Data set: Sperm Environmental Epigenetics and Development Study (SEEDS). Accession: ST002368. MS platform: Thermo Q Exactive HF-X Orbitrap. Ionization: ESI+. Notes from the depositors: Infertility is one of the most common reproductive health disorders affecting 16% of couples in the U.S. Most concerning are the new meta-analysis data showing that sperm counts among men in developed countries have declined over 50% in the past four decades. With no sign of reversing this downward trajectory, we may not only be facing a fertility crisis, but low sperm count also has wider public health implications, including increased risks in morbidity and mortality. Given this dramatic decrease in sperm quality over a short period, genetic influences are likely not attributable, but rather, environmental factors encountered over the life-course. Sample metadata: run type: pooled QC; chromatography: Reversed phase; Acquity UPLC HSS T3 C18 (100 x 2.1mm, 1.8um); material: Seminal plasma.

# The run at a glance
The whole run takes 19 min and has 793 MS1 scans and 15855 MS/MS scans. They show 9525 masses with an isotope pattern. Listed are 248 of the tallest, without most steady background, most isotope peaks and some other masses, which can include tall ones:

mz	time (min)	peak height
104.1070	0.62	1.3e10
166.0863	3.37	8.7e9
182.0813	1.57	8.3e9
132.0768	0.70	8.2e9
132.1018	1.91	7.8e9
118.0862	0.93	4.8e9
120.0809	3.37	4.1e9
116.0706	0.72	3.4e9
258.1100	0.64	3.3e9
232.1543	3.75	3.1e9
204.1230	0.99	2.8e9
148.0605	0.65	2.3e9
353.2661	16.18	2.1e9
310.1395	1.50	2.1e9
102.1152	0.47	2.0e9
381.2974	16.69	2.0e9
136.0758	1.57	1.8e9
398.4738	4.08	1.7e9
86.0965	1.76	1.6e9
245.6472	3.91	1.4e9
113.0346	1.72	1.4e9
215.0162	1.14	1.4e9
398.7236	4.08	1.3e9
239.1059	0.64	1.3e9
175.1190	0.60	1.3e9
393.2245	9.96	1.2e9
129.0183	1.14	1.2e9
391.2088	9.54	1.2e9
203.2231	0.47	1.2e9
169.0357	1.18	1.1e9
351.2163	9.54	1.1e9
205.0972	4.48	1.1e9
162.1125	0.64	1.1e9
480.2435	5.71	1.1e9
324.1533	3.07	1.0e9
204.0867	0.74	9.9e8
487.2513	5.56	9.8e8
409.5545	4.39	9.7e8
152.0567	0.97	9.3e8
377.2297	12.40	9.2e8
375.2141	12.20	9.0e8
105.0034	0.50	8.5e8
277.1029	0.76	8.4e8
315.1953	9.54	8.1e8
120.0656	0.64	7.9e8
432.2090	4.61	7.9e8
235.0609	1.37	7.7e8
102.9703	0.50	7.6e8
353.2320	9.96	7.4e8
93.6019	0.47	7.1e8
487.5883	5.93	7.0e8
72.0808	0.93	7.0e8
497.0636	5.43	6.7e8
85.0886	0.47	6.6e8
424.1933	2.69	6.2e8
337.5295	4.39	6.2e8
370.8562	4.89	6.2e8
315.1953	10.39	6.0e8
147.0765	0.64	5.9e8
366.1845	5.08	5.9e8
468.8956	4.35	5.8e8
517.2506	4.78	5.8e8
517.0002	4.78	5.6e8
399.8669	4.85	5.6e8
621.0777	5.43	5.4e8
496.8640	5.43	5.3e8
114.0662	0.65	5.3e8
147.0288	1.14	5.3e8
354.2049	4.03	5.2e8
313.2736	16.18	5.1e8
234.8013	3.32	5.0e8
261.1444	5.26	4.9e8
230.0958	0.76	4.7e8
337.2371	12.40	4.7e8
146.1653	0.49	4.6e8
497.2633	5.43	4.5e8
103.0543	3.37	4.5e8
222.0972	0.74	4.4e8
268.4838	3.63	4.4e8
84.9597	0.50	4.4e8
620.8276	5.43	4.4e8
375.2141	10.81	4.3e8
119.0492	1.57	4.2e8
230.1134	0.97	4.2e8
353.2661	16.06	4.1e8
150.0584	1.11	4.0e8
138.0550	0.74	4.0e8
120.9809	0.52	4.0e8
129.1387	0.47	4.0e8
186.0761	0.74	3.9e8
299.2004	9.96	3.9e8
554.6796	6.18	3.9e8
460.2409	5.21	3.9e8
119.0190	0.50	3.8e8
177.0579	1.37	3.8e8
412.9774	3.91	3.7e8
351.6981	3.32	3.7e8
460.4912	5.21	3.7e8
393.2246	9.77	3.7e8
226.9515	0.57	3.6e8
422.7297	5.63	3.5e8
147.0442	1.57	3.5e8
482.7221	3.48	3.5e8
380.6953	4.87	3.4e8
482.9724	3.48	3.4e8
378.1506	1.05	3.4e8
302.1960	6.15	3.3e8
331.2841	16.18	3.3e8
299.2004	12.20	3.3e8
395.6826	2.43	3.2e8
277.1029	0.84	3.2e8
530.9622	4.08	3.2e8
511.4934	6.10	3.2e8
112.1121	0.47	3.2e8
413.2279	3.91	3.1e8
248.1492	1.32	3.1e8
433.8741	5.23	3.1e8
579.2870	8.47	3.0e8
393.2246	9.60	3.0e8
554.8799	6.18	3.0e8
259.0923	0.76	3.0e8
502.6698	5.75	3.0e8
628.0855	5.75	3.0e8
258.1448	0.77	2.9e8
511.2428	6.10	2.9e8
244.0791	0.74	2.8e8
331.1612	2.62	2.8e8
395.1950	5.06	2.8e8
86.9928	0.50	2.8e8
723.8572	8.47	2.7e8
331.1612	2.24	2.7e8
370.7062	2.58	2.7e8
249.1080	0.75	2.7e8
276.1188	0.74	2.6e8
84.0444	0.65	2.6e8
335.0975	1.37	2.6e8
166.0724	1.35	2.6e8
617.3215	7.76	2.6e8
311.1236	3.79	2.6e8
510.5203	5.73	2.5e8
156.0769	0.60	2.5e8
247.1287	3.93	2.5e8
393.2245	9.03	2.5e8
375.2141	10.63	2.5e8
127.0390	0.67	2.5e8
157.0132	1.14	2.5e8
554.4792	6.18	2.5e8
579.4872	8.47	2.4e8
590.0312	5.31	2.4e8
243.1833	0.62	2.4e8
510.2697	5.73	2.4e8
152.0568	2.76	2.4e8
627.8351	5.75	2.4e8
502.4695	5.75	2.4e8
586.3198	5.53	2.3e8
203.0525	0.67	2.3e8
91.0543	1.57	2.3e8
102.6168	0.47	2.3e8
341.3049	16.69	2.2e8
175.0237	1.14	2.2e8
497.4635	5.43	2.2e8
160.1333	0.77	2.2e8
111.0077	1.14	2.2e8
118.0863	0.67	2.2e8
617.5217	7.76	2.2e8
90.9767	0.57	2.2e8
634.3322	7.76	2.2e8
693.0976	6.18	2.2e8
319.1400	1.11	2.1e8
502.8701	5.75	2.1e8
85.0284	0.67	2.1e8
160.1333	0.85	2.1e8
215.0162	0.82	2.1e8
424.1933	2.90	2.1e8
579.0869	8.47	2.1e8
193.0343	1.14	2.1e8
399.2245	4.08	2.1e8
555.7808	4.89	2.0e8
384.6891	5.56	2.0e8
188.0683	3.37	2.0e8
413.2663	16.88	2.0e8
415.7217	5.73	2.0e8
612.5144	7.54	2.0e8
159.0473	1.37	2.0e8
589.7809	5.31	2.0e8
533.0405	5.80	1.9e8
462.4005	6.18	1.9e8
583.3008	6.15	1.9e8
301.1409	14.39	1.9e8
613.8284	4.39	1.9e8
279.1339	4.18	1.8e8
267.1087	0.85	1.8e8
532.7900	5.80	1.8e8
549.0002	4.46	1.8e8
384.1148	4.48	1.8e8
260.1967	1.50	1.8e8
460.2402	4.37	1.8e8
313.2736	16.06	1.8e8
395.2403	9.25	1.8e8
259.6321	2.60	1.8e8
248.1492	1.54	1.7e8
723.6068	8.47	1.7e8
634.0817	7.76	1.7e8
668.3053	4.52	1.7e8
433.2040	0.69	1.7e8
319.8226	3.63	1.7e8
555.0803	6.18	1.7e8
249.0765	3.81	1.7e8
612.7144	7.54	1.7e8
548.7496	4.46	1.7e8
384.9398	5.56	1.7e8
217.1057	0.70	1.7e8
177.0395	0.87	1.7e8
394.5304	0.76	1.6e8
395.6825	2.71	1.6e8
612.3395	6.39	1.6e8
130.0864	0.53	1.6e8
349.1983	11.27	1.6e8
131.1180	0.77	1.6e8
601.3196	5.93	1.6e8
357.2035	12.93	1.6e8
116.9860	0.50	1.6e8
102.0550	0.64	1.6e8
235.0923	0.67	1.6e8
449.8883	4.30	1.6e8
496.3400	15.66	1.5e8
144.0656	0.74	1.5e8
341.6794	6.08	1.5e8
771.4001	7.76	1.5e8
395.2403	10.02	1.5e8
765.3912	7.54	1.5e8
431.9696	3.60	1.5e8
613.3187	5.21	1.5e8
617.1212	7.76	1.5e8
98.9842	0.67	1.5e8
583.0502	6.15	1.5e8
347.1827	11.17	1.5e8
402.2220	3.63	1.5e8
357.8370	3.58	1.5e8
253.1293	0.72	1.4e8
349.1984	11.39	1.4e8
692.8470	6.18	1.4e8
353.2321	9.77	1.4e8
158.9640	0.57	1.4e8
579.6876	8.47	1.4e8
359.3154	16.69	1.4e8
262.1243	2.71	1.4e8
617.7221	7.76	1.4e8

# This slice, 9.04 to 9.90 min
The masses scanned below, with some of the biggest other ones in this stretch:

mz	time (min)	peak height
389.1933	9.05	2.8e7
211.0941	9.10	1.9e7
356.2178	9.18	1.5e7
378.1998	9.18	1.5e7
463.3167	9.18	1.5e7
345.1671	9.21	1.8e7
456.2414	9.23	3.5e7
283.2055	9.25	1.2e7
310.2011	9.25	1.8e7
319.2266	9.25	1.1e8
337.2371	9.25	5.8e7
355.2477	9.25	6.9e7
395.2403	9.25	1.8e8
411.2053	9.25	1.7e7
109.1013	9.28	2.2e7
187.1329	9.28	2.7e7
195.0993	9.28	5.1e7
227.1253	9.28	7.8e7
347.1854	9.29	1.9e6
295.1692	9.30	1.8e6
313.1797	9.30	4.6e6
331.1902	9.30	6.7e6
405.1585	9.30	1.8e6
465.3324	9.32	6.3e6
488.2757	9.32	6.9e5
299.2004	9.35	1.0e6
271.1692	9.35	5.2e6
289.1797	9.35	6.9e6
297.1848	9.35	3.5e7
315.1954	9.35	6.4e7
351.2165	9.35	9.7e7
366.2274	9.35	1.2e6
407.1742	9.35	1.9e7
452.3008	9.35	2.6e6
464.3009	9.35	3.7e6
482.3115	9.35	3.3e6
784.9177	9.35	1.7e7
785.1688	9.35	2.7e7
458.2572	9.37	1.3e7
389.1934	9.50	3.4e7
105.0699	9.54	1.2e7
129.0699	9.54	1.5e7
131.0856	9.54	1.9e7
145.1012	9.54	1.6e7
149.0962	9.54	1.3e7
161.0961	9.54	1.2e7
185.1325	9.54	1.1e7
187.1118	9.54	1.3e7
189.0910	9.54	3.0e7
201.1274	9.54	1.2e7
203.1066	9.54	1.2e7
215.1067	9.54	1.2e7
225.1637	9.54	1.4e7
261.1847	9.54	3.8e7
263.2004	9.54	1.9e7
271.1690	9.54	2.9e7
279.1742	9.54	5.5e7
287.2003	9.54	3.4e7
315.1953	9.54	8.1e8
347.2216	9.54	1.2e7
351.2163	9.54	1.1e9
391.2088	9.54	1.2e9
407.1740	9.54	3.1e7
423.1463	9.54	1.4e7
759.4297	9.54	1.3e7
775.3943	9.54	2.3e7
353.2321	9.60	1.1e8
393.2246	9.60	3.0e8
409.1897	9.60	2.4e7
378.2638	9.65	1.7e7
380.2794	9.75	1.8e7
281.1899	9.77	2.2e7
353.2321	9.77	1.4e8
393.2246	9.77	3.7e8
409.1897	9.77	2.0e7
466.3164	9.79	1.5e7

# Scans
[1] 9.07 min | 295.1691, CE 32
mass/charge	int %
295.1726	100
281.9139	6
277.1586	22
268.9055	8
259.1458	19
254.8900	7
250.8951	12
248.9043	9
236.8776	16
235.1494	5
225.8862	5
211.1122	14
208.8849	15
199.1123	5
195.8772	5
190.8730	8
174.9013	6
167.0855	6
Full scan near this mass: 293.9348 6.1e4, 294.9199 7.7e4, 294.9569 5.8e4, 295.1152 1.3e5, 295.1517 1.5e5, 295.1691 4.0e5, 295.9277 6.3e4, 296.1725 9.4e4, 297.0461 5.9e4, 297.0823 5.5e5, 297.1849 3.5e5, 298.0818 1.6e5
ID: Mass differences fit H2O to 277.1586. No formula scored well. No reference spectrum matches. The spectrum may be mixed.

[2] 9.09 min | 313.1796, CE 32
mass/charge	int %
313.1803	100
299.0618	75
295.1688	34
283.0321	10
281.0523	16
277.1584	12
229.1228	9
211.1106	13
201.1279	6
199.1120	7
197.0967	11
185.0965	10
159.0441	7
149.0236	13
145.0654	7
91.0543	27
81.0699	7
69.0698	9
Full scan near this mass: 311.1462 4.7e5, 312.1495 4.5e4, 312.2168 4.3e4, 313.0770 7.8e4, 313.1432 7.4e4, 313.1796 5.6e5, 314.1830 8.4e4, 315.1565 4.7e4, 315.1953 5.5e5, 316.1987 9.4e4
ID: Mass differences fit H2O to 295.1688, 2 H2O to 277.1584. Fragments with one fitting formula: 91.0543 C7H7+, 81.0699 C6H9+, 69.0698 C5H9+. Commonly read as 91.0543 (benzyl or tropylium), though other structures fit. No formula scored well. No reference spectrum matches.

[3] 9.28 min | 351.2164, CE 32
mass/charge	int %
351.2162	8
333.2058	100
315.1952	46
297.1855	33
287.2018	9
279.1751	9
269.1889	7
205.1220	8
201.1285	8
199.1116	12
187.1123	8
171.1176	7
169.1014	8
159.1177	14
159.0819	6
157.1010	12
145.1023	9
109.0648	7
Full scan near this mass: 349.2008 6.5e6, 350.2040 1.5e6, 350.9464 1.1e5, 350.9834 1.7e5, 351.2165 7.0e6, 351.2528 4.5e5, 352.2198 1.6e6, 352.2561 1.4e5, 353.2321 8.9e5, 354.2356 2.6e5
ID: Composition C20H31O5+; not identified further. (p = 1.00).
Fragment ions:
- 351.2162: C20H31O5+ precursor
- 333.2058: C20H29O4+ loss of H2O
- 315.1952: C20H27O3+ loss of 2 H2O
- 297.1855: C20H25O2+ loss of 3 H2O
- 287.2018: C19H27O2+ loss of CH2O2 + H2O
- 279.1751: C20H23O+
- 205.1220: C13H17O2+
- 201.1285: C14H17O+
- 187.1123: C13H15O+
- 171.1176: C13H15+
- 169.1014: C13H13+
- 159.1177: C12H15+
- 157.1010: C12H13+
- 145.1023: C11H13+
- 109.0648: C7H9O+

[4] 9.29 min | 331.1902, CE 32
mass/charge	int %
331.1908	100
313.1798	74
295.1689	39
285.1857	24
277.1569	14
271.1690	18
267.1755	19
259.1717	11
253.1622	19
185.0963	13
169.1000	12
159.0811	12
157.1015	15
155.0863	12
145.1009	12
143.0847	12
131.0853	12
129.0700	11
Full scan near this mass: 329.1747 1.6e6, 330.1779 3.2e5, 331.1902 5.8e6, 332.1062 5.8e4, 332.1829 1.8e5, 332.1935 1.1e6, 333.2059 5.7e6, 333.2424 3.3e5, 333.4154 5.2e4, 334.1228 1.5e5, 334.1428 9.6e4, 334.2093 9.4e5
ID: Level 3: related to the [M+H-2H2O]+ ion of Prostaglandin E2, CCCCCC(O)C=CC1C(O)CC(=O)C1CC=CCCCC(=O)O, with +O -H2 (+13.9793 Da). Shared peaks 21, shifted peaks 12. That gives C20H27O4+. Likely change: CH2 oxidized to a carbonyl. The link is tentative.
Fragment ions:
- 331.1908: C20H27O4+ precursor
- 313.1798: C20H25O3+ loss of H2O
- 295.1689: C20H23O2+ loss of 2 H2O
- 285.1857: C19H25O2+ loss of CH2O2
- 271.1690: C18H23O2+ loss of C2H4O2
- 267.1755: C19H23O+ loss of CH2O2 + H2O
- 185.0963: C13H13O+
- 159.0811: C11H11O+
- 157.1015: C12H13+
- 155.0863: C12H11+
- 145.1009: C11H13+
- 143.0847: C11H11+
- 131.0853: C10H11+
- 129.0700: C10H9+

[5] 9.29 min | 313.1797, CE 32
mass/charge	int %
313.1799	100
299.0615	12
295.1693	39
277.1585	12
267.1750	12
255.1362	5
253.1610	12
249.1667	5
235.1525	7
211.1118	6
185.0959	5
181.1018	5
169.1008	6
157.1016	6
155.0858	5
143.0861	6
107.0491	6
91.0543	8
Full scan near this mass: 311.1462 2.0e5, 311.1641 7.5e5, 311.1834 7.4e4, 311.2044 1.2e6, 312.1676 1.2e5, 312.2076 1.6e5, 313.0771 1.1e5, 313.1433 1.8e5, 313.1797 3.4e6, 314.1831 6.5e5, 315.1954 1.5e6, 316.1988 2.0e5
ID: Comes out with scan 4, and together they fit one molecule, C20H26O4, as [M+H]+ there and [M+H-H2O]+ here. So this ion is probably C20H25O3+.
Fragment ions:
- 313.1799: C20H25O3+ precursor
- 295.1693: C20H23O2+ loss of H2O
- 277.1585: C20H21O+ loss of 2 H2O
- 267.1750: C19H23O+ loss of CH2O2
- 211.1118: C15H15O+
- 185.0959: C13H13O+
- 181.1018: C14H13+
- 169.1008: C13H13+
- 157.1016: C12H13+
- 155.0858: C12H11+
- 143.0861: C11H11+
- 107.0491: C7H7O+
- 91.0543: C7H7+

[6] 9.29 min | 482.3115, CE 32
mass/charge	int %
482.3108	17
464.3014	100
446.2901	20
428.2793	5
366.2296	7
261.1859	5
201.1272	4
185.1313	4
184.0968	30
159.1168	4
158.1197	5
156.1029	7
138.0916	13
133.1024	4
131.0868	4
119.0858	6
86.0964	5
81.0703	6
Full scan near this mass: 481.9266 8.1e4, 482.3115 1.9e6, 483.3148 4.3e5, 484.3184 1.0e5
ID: Composition C26H44NO7+; not identified further. (p = 0.99).
Fragment ions:
- 482.3108: C26H44NO7+ precursor
- 464.3014: C26H42NO6+ loss of H2O
- 446.2901: C26H40NO5+ loss of 2 H2O
- 428.2793: C26H38NO4+ loss of 3 H2O
- 261.1859: C17H25O2+
- 184.0968: C9H14NO3+
- 159.1168: C12H15+
- 156.1029: C8H14NO2+
- 138.0916: C8H12NO+
- 119.0858: C9H11+
- 86.0964: C5H12N+
- 81.0703: C6H9+

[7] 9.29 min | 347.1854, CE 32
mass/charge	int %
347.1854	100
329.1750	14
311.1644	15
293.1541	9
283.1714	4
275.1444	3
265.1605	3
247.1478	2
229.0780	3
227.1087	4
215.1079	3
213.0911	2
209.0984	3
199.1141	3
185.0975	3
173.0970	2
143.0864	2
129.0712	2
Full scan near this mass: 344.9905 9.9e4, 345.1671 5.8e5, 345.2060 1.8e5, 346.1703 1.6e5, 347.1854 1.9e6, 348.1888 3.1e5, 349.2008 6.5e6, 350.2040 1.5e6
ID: Composition C20H27O5+; not identified further. (p = 1.00).
Fragment ions:
- 347.1854: C20H27O5+ precursor
- 329.1750: C20H25O4+ loss of H2O
- 311.1644: C20H23O3+ loss of 2 H2O
- 293.1541: C20H21O2+ loss of 3 H2O
- 247.1478: C19H19+
- 213.0911: C14H13O2+
- 173.0970: C12H13O+
- 143.0864: C11H11+

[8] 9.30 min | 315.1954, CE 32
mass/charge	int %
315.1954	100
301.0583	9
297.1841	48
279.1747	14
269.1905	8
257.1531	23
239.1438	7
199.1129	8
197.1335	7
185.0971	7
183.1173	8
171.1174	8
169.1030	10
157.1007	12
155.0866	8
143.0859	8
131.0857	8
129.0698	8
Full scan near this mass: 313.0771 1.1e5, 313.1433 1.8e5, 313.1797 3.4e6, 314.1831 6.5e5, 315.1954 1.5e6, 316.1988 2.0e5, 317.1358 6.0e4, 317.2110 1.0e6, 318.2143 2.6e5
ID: Appears at about the same time as scan 3, whose fragments include this mass, so it may be a piece broken off in the ion source. Going by this scan only: Composition C20H27O3+; not identified further. (p = 1.00).
Fragment ions:
- 315.1954: C20H27O3+ precursor
- 297.1841: C20H25O2+ loss of H2O
- 279.1747: C20H23O+ loss of 2 H2O
- 269.1905: C19H25O+ loss of CH2O2
- 257.1531: C17H21O2+ loss of C3H6O
- 239.1438: C17H19O+ loss of C3H8O2
- 199.1129: C14H15O+
- 197.1335: C15H17+
- 185.0971: C13H13O+
- 183.1173: C14H15+
- 171.1174: C13H15+
- 157.1007: C12H13+
- 155.0866: C12H11+
- 143.0859: C11H11+
- 131.0857: C10H11+
- 129.0698: C10H9+

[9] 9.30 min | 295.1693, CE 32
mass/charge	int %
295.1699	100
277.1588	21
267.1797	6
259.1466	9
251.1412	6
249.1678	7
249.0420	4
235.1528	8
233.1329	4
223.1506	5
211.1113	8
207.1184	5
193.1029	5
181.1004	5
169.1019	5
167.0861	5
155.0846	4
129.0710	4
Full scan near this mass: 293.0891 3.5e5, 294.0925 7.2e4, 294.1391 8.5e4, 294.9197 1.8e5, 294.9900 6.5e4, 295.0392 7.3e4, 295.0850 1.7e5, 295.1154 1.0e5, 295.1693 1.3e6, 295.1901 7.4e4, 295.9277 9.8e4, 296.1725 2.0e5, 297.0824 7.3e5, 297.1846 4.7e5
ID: Comes out with scan 4, and together they fit one molecule, C20H26O4, as [M+H]+ there and [M+H-2H2O]+ here. The ion is then C20H23O2+.
Fragment ions:
- 295.1699: C20H23O2+ precursor
- 277.1588: C20H21O+ loss of H2O
- 233.1329: C18H17+ loss of C2H6O2
- 211.1113: C15H15O+ loss of C5H8O
- 181.1004: C14H13+
- 169.1019: C13H13+
- 167.0861: C13H11+

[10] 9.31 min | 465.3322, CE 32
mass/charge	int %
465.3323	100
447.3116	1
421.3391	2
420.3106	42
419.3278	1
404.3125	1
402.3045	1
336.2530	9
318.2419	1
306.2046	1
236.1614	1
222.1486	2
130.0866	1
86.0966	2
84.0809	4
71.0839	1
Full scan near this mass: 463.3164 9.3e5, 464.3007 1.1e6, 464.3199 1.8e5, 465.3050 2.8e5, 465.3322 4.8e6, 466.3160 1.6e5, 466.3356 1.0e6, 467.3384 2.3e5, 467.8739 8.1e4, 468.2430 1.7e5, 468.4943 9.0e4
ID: Ion formula probably C26H45N2O5+. (p = 0.83).
Fragment ions:
- 465.3323: C26H45N2O5+ precursor
- 420.3106: C25H42NO4+ loss of CH3NO
- 336.2530: C20H34NO3+
- 84.0809: C5H10N+

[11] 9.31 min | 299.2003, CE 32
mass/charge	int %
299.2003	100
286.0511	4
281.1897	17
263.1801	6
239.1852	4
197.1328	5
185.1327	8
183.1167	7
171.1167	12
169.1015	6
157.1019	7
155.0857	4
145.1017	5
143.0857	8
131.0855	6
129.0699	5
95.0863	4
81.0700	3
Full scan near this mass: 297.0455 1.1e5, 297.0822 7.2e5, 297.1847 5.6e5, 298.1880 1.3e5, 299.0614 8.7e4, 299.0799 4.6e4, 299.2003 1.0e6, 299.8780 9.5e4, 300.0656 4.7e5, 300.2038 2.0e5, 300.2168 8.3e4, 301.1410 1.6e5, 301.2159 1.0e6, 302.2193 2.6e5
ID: Composition C20H27O2+; not identified further. (p = 1.00).
Fragment ions:
- 299.2003: C20H27O2+ precursor
- 281.1897: C20H25O+ loss of H2O
- 263.1801: C20H23+ loss of 2 H2O
- 197.1328: C15H17+
- 185.1327: C14H17+
- 183.1167: C14H15+
- 171.1167: C13H15+
- 169.1015: C13H13+
- 157.1019: C12H13+
- 155.0857: C12H11+
- 145.1017: C11H13+
- 143.0857: C11H11+
- 131.0855: C10H11+
- 129.0699: C10H9+
- 95.0863: C7H11+
- 81.0700: C6H9+

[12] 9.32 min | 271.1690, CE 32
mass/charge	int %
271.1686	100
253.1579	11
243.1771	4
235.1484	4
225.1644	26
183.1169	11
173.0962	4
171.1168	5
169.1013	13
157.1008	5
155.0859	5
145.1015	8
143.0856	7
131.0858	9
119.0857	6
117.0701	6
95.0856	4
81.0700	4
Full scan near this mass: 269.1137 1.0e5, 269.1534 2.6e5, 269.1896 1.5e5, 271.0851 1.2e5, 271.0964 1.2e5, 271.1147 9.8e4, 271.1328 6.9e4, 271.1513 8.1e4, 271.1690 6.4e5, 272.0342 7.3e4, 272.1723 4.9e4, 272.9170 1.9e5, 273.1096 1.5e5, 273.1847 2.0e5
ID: Composition C18H23O2+; not identified further. (p = 0.99).
Fragment ions:
- 271.1686: C18H23O2+ precursor
- 253.1579: C18H21O+ loss of H2O
- 235.1484: C18H19+ loss of 2 H2O
- 225.1644: C17H21+ loss of CH2O2
- 183.1169: C14H15+ loss of C4H8O2
- 173.0962: C12H13O+ loss of C6H10O
- 171.1168: C13H15+
- 169.1013: C13H13+
- 157.1008: C12H13+
- 155.0859: C12H11+
- 145.1015: C11H13+
- 143.0856: C11H11+
- 131.0858: C10H11+
- 119.0857: C9H11+
- 117.0701: C9H9+
- 95.0856: C7H11+
- 81.0700: C6H9+

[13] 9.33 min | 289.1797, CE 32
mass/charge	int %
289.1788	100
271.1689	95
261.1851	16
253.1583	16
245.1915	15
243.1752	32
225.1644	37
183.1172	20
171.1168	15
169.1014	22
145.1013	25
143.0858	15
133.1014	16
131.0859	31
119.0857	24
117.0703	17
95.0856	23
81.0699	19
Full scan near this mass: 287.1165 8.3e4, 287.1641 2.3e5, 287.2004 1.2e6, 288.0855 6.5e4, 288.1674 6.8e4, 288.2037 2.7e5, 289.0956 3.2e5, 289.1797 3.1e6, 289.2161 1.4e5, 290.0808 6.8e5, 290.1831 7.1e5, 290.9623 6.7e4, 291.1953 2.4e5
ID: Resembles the [M+H-H2O]+ spectrum of 12,15-dihydroxy-7-methyl-8-oxabicyclo[11.3.0]hexadeca-2,10-dien-9-one (CC1CCCC=CC2CC(O)CC2C(O)C=CC(=O)O1, m/z 263.1642); the precursor differs by +C2H2. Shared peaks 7, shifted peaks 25. That gives C18H25O3+. The scaffold is a hypothesis.
Fragment ions:
- 289.1788: C18H25O3+ precursor
- 271.1689: C18H23O2+ loss of H2O
- 253.1583: C18H21O+ loss of 2 H2O
- 243.1752: C17H23O+ loss of CH2O2
- 225.1644: C17H21+ loss of CH2O2 + H2O
- 183.1172: C14H15+
- 171.1168: C13H15+
- 169.1014: C13H13+
- 145.1013: C11H13+
- 143.0858: C11H11+
- 133.1014: C10H13+
- 131.0859: C10H11+
- 119.0857: C9H11+
- 117.0703: C9H9+
- 95.0856: C7H11+
- 81.0699: C6H9+

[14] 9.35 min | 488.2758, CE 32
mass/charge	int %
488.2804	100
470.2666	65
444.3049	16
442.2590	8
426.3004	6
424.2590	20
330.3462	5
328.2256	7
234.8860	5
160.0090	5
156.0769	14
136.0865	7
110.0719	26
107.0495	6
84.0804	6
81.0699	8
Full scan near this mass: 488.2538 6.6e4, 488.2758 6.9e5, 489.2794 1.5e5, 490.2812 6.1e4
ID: Mass differences fit H2O to 470.2666, CH2O2 + H2O to 424.2590. Formula candidates: C26H38N3O6+ 0.72; C27H42N3OS2+ 0.12. The first would be C26H37N3O6 as [M+H]+. Assuming C26H38N3O6+: assigned ions: 470.2666 C26H36N3O5+, 424.2590 C25H34N3O3+, 156.0769 C6H10N3O2+, 136.0865 C7H10N3+, 110.0719 C5H8N3+, 107.0495 C7H7O+, 84.0804 C5H10N+, 81.0699 C6H9+. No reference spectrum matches.

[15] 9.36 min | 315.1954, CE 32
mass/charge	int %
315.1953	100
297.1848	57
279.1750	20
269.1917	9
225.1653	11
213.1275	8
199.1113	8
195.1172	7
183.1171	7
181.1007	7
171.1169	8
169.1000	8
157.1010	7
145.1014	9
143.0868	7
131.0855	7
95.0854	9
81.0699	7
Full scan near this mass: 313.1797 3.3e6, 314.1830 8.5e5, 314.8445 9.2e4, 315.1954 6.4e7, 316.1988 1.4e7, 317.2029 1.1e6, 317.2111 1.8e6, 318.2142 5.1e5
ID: Elutes with scan 3, whose fragments include this mass, so it may be a piece broken off in the ion source. Without that clue: Composition C20H27O3+; not identified further. (p = 1.00).
Fragment ions:
- 315.1953: C20H27O3+ precursor
- 297.1848: C20H25O2+ loss of H2O
- 279.1750: C20H23O+ loss of 2 H2O
- 213.1275: C15H17O+
- 199.1113: C14H15O+
- 195.1172: C15H15+
- 183.1171: C14H15+
- 181.1007: C14H13+
- 171.1169: C13H15+
- 157.1010: C12H13+
- 145.1014: C11H13+
- 131.0855: C10H11+
- 95.0854: C7H11+
- 81.0699: C6H9+

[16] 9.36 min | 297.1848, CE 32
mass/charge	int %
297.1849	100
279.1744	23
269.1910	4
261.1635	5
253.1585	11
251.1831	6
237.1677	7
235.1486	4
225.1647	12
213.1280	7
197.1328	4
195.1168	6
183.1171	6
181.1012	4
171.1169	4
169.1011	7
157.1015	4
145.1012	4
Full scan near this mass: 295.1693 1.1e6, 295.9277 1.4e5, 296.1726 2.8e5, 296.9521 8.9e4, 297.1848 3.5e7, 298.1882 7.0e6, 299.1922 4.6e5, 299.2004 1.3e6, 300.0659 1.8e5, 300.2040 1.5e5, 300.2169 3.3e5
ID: Comes out with scan 3, whose fragments include this mass, so it may be a piece formed before the scan. Going by this scan only: Composition C20H25O2+; not identified further. (p = 1.00).
Fragment ions:
- 297.1849: C20H25O2+ precursor
- 279.1744: C20H23O+ loss of H2O
- 269.1910: C19H25O+ loss of CO
- 261.1635: C20H21+ loss of 2 H2O
- 253.1585: C18H21O+ loss of C2H4O
- 235.1486: C18H19+ loss of C2H6O2
- 225.1647: C17H21+ loss of C3H4O2
- 213.1280: C15H17O+ loss of C5H8O
- 197.1328: C15H17+
- 195.1168: C15H15+
- 183.1171: C14H15+
- 181.1012: C14H13+
- 171.1169: C13H15+
- 169.1011: C13H13+
- 157.1015: C12H13+
- 145.1012: C11H13+

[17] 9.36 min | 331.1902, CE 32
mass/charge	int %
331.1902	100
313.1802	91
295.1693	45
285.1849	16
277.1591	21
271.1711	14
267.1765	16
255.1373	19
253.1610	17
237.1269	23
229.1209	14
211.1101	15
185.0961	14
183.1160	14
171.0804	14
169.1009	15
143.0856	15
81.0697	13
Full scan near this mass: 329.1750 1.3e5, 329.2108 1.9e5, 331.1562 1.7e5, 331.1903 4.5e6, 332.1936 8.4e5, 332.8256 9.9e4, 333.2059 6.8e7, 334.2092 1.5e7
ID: Composition C20H27O4+; not identified further. (p = 1.00).
Fragment ions:
- 331.1902: C20H27O4+ precursor
- 313.1802: C20H25O3+ loss of H2O
- 295.1693: C20H23O2+ loss of 2 H2O
- 285.1849: C19H25O2+ loss of CH2O2
- 277.1591: C20H21O+ loss of 3 H2O
- 255.1373: C17H19O2+ loss of C3H8O2
- 237.1269: C17H17O+
- 185.0961: C13H13O+
- 183.1160: C14H15+
- 171.0804: C12H11O+
- 169.1009: C13H13+
- 143.0856: C11H11+
- 81.0697: C6H9+

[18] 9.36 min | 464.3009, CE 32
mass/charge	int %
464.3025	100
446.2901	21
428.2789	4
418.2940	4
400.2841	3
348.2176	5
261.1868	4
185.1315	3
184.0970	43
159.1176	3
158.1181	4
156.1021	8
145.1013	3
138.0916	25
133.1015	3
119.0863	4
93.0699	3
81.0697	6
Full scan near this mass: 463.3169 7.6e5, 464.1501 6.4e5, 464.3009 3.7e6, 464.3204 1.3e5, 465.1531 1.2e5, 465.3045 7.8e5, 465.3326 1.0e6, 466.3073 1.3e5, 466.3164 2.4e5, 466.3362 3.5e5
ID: Elutes with scan 6, which has this ion among its fragments, so it may be a piece formed before the scan. Going by this scan only: Composition C26H42NO6+; not identified further. (p = 0.97).
Fragment ions:
- 464.3025: C26H42NO6+ precursor
- 446.2901: C26H40NO5+ loss of H2O
- 428.2789: C26H38NO4+ loss of 2 H2O
- 418.2940: C25H40NO4+ loss of CH2O2
- 400.2841: C25H38NO3+ loss of CH2O2 + H2O
- 348.2176: C20H30NO4+
- 184.0970: C9H14NO3+
- 159.1176: C12H15+
- 158.1181: C8H16NO2+
- 156.1021: C8H14NO2+
- 145.1013: C11H13+
- 138.0916: C8H12NO+
- 133.1015: C10H13+
- 119.0863: C9H11+
- 93.0699: C7H9+
- 81.0697: C6H9+

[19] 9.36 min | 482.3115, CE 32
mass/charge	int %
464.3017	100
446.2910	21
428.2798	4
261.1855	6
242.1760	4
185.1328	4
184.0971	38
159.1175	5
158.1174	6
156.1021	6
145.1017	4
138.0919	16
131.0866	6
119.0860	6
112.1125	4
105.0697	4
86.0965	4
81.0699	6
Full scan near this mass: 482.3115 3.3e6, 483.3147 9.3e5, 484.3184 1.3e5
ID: Composition C26H44NO7+; not identified further. (p = 0.99).
Fragment ions:
- 464.3017: C26H42NO6+ loss of H2O
- 446.2910: C26H40NO5+ loss of 2 H2O
- 428.2798: C26H38NO4+ loss of 3 H2O
- 261.1855: C17H25O2+
- 242.1760: C13H24NO3+
- 184.0971: C9H14NO3+
- 159.1175: C12H15+
- 158.1174: C8H16NO2+
- 156.1021: C8H14NO2+
- 145.1017: C11H13+
- 138.0919: C8H12NO+
- 131.0866: C10H11+
- 119.0860: C9H11+
- 112.1125: C7H14N+
- 105.0697: C8H9+
- 86.0965: C5H12N+
- 81.0699: C6H9+

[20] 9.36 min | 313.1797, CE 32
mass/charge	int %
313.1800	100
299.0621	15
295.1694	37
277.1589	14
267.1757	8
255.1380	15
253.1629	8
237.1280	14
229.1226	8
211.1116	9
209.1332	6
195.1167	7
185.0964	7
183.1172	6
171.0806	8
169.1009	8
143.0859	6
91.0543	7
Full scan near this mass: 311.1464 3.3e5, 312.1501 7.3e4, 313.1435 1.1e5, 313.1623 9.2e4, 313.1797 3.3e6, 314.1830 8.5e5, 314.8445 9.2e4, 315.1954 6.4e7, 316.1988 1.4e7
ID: Comes out with scan 4, and the two masses fit one molecule, C20H26O4, as [M+H]+ there and [M+H-H2O]+ here. So this ion is probably C20H25O3+.
Fragment ions:
- 313.1800: C20H25O3+ precursor
- 295.1694: C20H23O2+ loss of H2O
- 277.1589: C20H21O+ loss of 2 H2O
- 255.1380: C17H19O2+ loss of C3H6O
- 237.1280: C17H17O+ loss of C3H8O2
- 229.1226: C15H17O2+ loss of C5H8O
- 211.1116: C15H15O+
- 209.1332: C16H17+
- 195.1167: C15H15+
- 185.0964: C13H13O+
- 183.1172: C14H15+
- 171.0806: C12H11O+
- 169.1009: C13H13+
- 143.0859: C11H11+
- 91.0543: C7H7+

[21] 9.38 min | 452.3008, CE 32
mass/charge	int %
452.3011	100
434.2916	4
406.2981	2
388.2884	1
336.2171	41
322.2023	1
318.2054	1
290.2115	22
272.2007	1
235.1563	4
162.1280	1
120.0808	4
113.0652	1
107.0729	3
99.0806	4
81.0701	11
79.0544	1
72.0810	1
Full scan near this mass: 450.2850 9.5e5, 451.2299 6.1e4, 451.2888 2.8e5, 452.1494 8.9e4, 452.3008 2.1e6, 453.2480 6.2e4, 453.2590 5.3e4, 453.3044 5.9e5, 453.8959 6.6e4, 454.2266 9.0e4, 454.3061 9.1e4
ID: Composition C25H42NO6+; not identified further. (p = 0.97).
Fragment ions:
- 452.3011: C25H42NO6+ precursor
- 434.2916: C25H40NO5+ loss of H2O
- 336.2171: C19H30NO4+
- 290.2115: C18H28NO2+
- 235.1563: C14H21NO2+•
- 120.0808: C8H10N+
- 99.0806: C6H11O+
- 81.0701: C6H9+

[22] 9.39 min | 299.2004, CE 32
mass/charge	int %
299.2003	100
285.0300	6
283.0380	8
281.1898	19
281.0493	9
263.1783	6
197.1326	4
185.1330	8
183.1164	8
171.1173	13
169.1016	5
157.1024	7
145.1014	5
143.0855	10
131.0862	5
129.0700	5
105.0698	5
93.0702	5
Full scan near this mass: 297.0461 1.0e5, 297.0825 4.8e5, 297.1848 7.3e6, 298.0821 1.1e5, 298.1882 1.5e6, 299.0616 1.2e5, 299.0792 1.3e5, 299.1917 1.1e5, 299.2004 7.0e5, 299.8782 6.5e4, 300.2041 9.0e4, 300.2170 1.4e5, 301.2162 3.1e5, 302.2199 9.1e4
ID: Composition C20H27O2+; not identified further. (p = 1.00).
Fragment ions:
- 299.2003: C20H27O2+ precursor
- 281.1898: C20H25O+ loss of H2O
- 197.1326: C15H17+
- 185.1330: C14H17+
- 183.1164: C14H15+
- 171.1173: C13H15+
- 169.1016: C13H13+
- 145.1014: C11H13+
- 143.0855: C11H11+
- 131.0862: C10H11+
- 129.0700: C10H9+
- 105.0698: C8H9+
- 93.0702: C7H9+

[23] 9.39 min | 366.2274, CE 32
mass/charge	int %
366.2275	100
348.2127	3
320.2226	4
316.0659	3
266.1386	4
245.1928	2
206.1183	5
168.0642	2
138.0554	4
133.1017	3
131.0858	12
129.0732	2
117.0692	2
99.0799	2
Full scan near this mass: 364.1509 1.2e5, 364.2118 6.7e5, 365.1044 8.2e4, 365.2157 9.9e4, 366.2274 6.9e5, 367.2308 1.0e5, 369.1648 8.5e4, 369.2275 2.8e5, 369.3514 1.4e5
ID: Ion formula probably C20H32NO5+. (p = 0.58).
Fragment ions:
- 366.2275: C20H32NO5+ precursor
- 320.2226: C19H30NO3+ loss of CH2O2
- 266.1386: C14H20NO4+
- 206.1183: C12H16NO2+
- 138.0554: C7H8NO2+
- 133.1017: C10H13+
- 131.0858: C10H11+
- 117.0692: C9H9+
- 99.0799: C6H11O+

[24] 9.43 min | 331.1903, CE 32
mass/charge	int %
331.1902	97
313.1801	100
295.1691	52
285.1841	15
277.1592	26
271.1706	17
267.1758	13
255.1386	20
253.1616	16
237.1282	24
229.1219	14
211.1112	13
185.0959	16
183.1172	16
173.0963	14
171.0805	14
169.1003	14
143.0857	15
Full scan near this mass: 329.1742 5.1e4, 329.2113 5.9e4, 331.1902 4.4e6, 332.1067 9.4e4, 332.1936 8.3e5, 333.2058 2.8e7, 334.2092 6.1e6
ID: Composition C20H27O4+; not identified further. (p = 1.00).
Fragment ions:
- 331.1902: C20H27O4+ precursor
- 313.1801: C20H25O3+ loss of H2O
- 295.1691: C20H23O2+ loss of 2 H2O
- 285.1841: C19H25O2+ loss of CH2O2
- 277.1592: C20H21O+ loss of 3 H2O
- 255.1386: C17H19O2+ loss of C3H8O2
- 237.1282: C17H17O+
- 229.1219: C15H17O2+
- 211.1112: C15H15O+
- 185.0959: C13H13O+
- 183.1172: C14H15+
- 173.0963: C12H13O+
- 171.0805: C12H11O+
- 143.0857: C11H11+

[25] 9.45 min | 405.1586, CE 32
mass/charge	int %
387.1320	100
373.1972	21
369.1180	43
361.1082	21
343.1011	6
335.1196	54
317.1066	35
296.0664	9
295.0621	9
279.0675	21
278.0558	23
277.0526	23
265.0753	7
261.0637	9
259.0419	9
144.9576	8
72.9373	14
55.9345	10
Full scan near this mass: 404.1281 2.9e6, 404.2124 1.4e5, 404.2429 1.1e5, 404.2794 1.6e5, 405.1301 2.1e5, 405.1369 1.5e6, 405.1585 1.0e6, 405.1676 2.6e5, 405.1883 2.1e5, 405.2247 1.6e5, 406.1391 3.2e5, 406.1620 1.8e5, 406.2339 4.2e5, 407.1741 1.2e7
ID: Probably not a sample metabolite as such: iron adduct ion, FeC14H36NO6Cl+. (p = 0.81) The spectrum may be mixed.

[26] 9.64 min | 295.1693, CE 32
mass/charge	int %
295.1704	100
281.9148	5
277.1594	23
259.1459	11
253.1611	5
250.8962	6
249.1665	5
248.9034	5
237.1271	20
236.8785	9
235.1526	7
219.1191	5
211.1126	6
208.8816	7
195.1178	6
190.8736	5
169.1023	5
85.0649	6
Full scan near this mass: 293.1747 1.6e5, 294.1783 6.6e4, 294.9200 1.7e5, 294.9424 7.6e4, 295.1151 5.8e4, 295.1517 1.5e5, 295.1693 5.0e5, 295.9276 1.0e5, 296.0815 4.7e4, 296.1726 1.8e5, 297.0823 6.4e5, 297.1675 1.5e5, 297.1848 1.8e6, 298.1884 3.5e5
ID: This mass peaks at the same time as that of scan 4, and together they fit one molecule, C20H26O4, as [M+H]+ there and [M+H-2H2O]+ here. So this ion is probably C20H23O2+.

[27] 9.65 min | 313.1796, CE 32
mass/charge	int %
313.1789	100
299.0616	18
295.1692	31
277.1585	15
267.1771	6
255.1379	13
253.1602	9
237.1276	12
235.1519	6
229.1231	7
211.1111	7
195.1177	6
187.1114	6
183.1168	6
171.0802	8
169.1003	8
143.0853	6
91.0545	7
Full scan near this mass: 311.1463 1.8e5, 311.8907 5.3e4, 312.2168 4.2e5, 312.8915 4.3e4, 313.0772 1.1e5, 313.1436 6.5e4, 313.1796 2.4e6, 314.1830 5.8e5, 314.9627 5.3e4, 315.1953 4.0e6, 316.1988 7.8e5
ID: This mass peaks at the same time as that of scan 4, and the two masses fit one molecule, C20H26O4, as [M+H]+ there and [M+H-H2O]+ here. Without that clue: Mass differences fit H2O to 295.1692, 2 H2O to 277.1585. Fragments with one fitting formula: 143.0853 C11H11+, 91.0545 C7H7+. Commonly read as 91.0545 (benzyl or tropylium), though other structures fit. No formula scored well. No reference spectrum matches.

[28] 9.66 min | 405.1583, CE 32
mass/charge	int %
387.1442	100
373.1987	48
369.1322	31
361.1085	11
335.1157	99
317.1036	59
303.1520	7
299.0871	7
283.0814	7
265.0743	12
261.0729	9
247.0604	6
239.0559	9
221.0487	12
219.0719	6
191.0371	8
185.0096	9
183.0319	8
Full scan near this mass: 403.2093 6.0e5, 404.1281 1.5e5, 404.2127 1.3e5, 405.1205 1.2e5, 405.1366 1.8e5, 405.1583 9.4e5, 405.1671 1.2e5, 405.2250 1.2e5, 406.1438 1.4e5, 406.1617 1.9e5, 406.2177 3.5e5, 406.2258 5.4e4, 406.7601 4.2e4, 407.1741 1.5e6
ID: Probably not a sample metabolite as such: iron adduct ion, FeC14H36NO6Cl+. This scan alone may not settle the call. (p = 0.80)

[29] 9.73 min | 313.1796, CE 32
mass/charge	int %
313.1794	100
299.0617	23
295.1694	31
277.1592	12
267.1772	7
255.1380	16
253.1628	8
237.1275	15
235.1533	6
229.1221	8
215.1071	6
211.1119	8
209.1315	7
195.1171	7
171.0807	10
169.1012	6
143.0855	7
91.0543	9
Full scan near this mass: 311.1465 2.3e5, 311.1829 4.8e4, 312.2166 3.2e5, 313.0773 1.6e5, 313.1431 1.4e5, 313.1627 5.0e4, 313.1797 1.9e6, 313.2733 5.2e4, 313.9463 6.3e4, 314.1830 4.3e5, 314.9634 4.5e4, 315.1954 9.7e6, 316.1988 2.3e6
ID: This mass peaks at the same time as that of scan 4, and together they fit one molecule, C20H26O4, as [M+H]+ there and [M+H-H2O]+ here. From this scan alone: Mass differences fit H2O to 295.1694, 2 H2O to 277.1592. Fragments with one fitting formula: 169.1012 C13H13+, 143.0855 C11H11+, 91.0543 C7H7+. Commonly read as 91.0543 (benzyl or tropylium), though other structures fit. No formula scored well. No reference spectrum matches.

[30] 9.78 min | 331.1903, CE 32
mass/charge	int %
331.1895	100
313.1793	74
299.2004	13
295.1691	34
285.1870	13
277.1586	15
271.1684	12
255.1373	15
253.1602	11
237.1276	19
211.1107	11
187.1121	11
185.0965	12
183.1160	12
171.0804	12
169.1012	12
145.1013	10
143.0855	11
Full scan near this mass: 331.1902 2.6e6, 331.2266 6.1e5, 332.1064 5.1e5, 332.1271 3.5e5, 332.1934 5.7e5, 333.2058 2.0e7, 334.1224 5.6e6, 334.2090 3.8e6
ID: Composition C20H27O4+; not identified further. (p = 1.00).
Fragment ions:
- 331.1895: C20H27O4+ precursor
- 313.1793: C20H25O3+ loss of H2O
- 295.1691: C20H23O2+ loss of 2 H2O
- 277.1586: C20H21O+ loss of 3 H2O
- 255.1373: C17H19O2+ loss of C3H8O2
- 237.1276: C17H17O+
- 187.1121: C13H15O+
- 185.0965: C13H13O+
- 183.1160: C14H15+
- 171.0804: C12H11O+
- 169.1012: C13H13+
- 145.1013: C11H13+
- 143.0855: C11H11+

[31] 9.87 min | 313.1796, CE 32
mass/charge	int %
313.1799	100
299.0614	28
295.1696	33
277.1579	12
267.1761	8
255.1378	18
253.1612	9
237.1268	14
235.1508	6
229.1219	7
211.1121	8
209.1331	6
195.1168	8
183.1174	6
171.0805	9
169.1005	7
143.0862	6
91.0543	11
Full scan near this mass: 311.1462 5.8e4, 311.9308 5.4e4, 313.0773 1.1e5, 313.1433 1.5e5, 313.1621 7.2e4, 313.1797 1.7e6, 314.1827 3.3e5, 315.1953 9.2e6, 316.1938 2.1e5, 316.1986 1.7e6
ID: This mass peaks at the same time as that of scan 4, and together they fit one molecule, C20H26O4, as [M+H]+ there and [M+H-H2O]+ here. From this scan alone: Mass differences fit H2O to 295.1696, 2 H2O to 277.1579. Fragments with one fitting formula: 143.0862 C11H11+, 91.0543 C7H7+. Commonly read as 91.0543 (benzyl or tropylium), though other structures fit. No formula scored well. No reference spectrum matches.

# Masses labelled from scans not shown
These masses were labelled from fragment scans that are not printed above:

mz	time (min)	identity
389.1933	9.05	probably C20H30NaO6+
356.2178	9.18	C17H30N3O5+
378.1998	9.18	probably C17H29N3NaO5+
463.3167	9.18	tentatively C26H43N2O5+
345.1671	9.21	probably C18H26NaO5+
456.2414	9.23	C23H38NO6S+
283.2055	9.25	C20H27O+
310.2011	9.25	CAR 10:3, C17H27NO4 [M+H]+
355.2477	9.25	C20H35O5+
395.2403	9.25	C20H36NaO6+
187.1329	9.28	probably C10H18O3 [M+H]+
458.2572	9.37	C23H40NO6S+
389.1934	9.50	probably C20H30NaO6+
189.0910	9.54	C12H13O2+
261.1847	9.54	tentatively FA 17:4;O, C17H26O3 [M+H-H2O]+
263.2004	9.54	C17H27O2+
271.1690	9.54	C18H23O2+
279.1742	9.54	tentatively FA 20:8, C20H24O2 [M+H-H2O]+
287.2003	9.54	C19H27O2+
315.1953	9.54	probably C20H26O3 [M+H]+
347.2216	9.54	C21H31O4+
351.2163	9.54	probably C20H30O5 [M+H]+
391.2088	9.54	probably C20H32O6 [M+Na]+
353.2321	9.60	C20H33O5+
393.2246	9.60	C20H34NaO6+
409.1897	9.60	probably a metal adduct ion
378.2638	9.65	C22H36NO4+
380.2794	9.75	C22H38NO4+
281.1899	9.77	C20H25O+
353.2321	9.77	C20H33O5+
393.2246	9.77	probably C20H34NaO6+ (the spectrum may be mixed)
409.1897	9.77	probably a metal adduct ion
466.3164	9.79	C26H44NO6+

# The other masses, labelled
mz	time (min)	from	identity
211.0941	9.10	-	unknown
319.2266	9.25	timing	probably [M+H-2H2O]+ of the molecule that gives 355.2477 (C20H34O5)
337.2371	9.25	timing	probably [M+H-H2O]+ of the molecule that gives 355.2477 (C20H34O5)
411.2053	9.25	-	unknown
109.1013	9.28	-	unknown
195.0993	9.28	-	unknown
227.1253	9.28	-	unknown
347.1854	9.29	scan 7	C20H27O5+
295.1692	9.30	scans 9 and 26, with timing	probably [M+H-2H2O]+ of the molecule that gives 331.1902 (C20H26O4)
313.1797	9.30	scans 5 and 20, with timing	probably [M+H-H2O]+ of the molecule that gives 331.1902 (C20H26O4)
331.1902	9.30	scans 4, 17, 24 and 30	C20H27O4+, which with 313.1797 and 295.1692 fits [M+H]+ of C20H26O4
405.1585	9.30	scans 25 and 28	probably an iron adduct ion
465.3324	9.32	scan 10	tentatively C26H45N2O5+
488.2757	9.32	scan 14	unknown
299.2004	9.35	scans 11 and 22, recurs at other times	C20H27O2+ (perhaps background, or a peak's tail)
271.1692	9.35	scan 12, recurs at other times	C18H23O2+ (perhaps background, or a peak's tail)
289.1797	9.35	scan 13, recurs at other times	C18H25O3+ (perhaps background, or a peak's tail)
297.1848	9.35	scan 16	C20H25O2+
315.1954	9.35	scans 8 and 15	C20H27O3+
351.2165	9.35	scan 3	C20H31O5+
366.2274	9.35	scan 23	tentatively C20H32NO5+
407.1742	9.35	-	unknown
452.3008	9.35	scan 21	C25H42NO6+
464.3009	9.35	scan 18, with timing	C26H42NO6+, probably an in-source fragment of the molecule that gives 482.3115 (C26H44NO7+)
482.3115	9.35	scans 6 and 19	C26H44NO7+
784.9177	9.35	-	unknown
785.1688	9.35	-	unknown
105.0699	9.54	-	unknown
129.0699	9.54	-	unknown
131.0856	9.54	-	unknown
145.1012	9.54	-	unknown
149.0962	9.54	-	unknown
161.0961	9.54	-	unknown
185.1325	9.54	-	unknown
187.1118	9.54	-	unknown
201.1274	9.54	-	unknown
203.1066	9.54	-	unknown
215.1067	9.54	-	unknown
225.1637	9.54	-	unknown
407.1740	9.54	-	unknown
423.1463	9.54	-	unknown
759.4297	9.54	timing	probably [2M+Na]+ of the molecule that gives 391.2088 (C20H32O6)
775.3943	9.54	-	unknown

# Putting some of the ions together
- At 9.25 min, 3 masses probably come from one molecule, C20H34O5: 355.2477 [M+H]+, 337.2371 [M+H-H2O]+ and 319.2266 [M+H-2H2O]+.
- At 9.30 min, 3 masses probably come from one molecule, C20H26O4: 331.1902 [M+H]+, 313.1797 [M+H-H2O]+ and 295.1692 [M+H-2H2O]+.
- At 9.54 min, 2 masses probably come from one molecule, C20H32O6: 391.2088 [M+Na]+ and 759.4297 [2M+Na]+.